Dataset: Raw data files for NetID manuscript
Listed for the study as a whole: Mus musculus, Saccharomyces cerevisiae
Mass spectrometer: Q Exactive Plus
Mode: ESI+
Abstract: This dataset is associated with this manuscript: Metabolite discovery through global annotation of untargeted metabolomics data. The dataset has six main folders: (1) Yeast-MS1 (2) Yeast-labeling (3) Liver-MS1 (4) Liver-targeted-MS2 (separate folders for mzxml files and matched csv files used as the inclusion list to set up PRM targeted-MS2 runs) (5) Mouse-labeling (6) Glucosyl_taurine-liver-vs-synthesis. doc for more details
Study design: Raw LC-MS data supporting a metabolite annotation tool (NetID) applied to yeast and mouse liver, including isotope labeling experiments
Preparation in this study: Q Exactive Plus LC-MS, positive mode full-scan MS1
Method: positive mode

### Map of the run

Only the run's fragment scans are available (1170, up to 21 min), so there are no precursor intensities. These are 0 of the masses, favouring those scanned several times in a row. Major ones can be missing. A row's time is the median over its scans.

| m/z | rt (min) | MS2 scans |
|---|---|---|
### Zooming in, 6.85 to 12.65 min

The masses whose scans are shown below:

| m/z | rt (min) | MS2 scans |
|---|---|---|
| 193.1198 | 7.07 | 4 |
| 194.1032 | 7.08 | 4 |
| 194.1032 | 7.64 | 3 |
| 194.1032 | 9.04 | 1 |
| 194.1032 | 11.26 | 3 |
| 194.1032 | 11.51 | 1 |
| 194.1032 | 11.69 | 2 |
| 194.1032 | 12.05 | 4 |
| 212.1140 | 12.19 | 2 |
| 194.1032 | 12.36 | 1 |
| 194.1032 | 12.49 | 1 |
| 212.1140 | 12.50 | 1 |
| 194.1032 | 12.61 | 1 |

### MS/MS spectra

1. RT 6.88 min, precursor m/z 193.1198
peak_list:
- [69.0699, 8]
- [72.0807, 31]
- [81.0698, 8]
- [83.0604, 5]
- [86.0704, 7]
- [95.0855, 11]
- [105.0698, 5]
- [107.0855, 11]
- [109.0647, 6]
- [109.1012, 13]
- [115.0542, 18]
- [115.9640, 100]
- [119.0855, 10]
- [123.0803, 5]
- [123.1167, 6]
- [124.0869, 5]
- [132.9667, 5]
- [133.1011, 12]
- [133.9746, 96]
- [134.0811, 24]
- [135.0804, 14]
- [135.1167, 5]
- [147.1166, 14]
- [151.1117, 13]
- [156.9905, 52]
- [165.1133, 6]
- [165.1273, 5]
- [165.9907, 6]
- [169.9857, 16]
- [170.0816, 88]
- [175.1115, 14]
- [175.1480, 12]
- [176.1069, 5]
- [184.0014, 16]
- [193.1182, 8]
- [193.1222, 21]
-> Tentative composition C12H17O2+. Some main peaks are unassigned, so the spectrum may be mixed.

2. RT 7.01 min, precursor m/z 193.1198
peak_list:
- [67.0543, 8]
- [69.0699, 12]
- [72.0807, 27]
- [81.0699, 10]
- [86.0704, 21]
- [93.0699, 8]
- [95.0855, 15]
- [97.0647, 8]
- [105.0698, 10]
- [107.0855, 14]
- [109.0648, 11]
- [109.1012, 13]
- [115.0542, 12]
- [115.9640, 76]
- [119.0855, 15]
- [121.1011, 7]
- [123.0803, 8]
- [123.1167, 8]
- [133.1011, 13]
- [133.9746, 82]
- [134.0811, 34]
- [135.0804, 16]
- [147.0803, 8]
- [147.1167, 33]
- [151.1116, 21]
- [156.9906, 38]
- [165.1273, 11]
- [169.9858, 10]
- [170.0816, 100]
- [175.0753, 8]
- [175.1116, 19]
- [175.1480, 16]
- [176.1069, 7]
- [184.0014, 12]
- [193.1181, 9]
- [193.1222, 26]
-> Tentative composition C12H17O2+.

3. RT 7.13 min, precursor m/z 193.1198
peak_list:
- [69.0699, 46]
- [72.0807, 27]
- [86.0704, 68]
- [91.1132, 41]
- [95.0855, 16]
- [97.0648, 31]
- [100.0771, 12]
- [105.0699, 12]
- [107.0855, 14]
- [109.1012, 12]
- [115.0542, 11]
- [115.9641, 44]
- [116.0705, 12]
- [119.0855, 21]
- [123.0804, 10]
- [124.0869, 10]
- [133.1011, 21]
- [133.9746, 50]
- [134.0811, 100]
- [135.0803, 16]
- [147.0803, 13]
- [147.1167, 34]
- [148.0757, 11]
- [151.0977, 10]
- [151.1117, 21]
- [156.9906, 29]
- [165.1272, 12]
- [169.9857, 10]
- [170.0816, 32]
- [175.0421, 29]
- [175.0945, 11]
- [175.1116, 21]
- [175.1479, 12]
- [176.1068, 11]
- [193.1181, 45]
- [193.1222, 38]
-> Tentative composition C10H18NaO2+. This scan alone may not settle the call.

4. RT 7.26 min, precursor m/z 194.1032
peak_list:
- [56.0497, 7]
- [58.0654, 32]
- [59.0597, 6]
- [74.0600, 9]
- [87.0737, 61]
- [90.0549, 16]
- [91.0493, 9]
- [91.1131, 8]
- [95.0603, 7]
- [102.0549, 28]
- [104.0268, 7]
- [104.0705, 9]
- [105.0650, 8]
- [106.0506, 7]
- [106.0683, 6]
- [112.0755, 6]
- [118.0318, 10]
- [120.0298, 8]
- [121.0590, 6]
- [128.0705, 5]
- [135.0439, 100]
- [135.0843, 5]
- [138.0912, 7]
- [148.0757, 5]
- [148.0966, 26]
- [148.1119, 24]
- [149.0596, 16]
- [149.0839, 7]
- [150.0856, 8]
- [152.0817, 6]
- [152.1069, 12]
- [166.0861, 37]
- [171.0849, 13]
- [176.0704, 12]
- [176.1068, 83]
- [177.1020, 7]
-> Tentative composition C8H12N5O+. The call may need more than this one scan.

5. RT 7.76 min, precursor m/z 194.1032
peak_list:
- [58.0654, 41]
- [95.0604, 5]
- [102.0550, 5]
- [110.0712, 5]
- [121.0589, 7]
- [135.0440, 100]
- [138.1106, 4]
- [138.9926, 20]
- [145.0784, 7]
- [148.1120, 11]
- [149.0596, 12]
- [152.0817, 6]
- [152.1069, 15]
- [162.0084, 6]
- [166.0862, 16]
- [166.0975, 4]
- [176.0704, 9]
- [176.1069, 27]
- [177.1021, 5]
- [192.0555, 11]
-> Tentative composition C8H12N5O+. The call may need more than this one scan.

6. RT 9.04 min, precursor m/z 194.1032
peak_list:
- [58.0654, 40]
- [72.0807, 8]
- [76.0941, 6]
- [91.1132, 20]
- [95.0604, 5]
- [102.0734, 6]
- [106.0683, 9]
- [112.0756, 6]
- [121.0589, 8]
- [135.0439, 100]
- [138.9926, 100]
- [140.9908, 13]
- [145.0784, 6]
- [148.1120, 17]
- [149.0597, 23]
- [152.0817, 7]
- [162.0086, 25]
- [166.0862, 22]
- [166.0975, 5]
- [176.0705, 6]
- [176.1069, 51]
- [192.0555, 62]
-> Tentative composition C8H12N5O+. The call may need more than this one scan.

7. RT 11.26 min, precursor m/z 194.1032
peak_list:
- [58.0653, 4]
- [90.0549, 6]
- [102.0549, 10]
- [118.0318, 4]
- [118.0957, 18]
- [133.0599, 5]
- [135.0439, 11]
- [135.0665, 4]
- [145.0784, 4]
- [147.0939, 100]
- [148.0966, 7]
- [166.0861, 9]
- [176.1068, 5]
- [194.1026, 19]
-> Tentative composition C8H12N5O+. The call may need more than this one scan. Some main peaks are unassigned, so the spectrum may be mixed.

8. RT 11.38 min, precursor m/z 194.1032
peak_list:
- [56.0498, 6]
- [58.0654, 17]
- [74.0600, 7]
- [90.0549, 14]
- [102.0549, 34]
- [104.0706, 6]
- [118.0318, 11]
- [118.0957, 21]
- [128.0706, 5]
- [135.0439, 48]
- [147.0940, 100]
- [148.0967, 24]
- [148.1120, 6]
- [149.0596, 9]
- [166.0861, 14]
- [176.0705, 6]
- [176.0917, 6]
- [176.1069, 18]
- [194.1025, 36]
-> Tentative composition C8H12N5O+. The call may need more than this one scan.

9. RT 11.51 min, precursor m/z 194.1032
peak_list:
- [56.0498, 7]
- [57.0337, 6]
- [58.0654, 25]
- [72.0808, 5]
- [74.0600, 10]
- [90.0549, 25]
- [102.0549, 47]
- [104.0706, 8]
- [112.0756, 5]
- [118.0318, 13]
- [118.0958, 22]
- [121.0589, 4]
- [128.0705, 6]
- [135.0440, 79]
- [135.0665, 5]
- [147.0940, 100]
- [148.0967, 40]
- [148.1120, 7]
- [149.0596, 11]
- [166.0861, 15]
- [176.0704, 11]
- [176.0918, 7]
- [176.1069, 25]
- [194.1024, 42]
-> Tentative composition C8H12N5O+. The call may need more than this one scan.

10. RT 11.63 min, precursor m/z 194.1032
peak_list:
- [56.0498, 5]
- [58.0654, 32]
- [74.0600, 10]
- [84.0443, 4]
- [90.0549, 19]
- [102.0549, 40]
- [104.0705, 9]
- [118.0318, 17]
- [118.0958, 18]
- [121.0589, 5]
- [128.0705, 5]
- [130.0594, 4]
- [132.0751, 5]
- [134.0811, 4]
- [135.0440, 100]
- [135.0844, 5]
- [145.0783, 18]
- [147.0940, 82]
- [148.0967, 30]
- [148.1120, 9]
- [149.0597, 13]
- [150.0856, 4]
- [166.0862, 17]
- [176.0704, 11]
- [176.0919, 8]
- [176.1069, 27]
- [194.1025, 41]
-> Tentative composition C7H16NO5+. The call may need more than this one scan.

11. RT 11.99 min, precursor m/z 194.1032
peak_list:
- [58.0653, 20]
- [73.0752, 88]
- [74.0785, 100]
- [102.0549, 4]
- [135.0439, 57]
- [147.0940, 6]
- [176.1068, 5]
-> The ion is C8H12N5O+. This scan alone may not settle the call.

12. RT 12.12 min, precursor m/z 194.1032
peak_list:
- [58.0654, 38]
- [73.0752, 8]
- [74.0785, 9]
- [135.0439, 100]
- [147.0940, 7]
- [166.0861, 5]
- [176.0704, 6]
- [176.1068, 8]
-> The ion is C8H12N5O+.

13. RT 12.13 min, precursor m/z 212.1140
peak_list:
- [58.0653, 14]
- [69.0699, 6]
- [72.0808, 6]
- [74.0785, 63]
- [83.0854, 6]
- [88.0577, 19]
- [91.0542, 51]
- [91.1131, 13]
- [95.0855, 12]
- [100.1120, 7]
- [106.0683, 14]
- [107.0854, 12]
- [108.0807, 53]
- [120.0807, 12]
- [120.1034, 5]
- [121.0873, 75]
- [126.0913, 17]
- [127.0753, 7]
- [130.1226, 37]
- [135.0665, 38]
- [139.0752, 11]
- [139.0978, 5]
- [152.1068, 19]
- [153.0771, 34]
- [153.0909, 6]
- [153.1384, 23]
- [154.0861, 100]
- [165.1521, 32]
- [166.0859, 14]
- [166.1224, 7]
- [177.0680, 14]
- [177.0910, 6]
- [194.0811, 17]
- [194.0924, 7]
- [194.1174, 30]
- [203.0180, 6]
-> Tentative composition C8H14N5O2+. Another ion of the same compound would help confirm this.

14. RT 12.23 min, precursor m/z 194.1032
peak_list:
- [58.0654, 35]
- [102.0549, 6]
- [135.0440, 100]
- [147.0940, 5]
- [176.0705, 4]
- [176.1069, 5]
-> Tentative composition C8H12N5O+. This scan alone may not settle the call.

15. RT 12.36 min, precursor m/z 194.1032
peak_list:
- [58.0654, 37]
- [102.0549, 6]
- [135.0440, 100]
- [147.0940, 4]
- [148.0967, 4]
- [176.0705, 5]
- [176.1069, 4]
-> Tentative composition C8H12N5O+. This scan alone may not settle the call.

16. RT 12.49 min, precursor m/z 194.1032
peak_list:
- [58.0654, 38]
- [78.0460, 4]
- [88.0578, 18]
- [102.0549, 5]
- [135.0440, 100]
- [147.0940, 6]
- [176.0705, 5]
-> The ion is C8H12N5O+.

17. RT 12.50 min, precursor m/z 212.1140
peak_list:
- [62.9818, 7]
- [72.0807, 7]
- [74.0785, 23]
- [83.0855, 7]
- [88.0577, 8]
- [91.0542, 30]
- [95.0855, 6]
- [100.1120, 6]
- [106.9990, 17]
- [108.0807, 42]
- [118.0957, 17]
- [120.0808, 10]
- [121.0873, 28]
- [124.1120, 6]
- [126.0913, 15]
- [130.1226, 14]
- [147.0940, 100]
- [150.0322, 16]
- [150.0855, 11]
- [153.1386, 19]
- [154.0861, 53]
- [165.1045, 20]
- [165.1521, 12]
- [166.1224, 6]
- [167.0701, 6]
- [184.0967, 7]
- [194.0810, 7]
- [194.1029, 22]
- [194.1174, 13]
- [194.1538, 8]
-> Neutral losses: H2O to 194.1029. Tentative composition C8H14N5O2+. Another ion of the same compound would help confirm this.

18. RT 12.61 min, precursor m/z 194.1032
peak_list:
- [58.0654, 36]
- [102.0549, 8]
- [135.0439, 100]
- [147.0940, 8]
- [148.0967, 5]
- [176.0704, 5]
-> Tentative composition C8H12N5O+. This scan alone may not settle the call.

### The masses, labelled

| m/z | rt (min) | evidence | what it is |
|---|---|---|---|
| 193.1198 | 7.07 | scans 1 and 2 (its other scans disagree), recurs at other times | tentatively C12H17O2+ (the spectrum may be mixed) (perhaps background, or a peak's tail) |
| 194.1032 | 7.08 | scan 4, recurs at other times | tentatively C8H12N5O+ (perhaps background, or a peak's tail) |
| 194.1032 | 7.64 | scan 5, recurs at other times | tentatively C8H12N5O+ (perhaps background, or a peak's tail) |
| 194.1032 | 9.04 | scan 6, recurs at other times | tentatively C8H12N5O+ (perhaps background, or a peak's tail) |
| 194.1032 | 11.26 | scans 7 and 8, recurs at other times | tentatively C8H12N5O+ (the spectrum may be mixed) (perhaps background, or a peak's tail) |
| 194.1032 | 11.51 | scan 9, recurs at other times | tentatively C8H12N5O+ (perhaps background, or a peak's tail) |
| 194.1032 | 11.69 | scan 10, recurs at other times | tentatively C7H16NO5+ (perhaps background, or a peak's tail) |
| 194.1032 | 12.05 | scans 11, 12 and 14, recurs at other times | probably C8H12N5O+ (perhaps background, or a peak's tail) |
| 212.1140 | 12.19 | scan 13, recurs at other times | tentatively C8H14N5O2+ (perhaps background, or a peak's tail) |
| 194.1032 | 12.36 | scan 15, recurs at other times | tentatively C8H12N5O+ (perhaps background, or a peak's tail) |
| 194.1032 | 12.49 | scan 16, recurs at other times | C8H12N5O+ (perhaps background, or a peak's tail) |
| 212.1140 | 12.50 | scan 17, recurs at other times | tentatively C8H14N5O2+ (perhaps background, or a peak's tail) |
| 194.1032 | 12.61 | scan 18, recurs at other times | tentatively C8H12N5O+ (perhaps background, or a peak's tail) |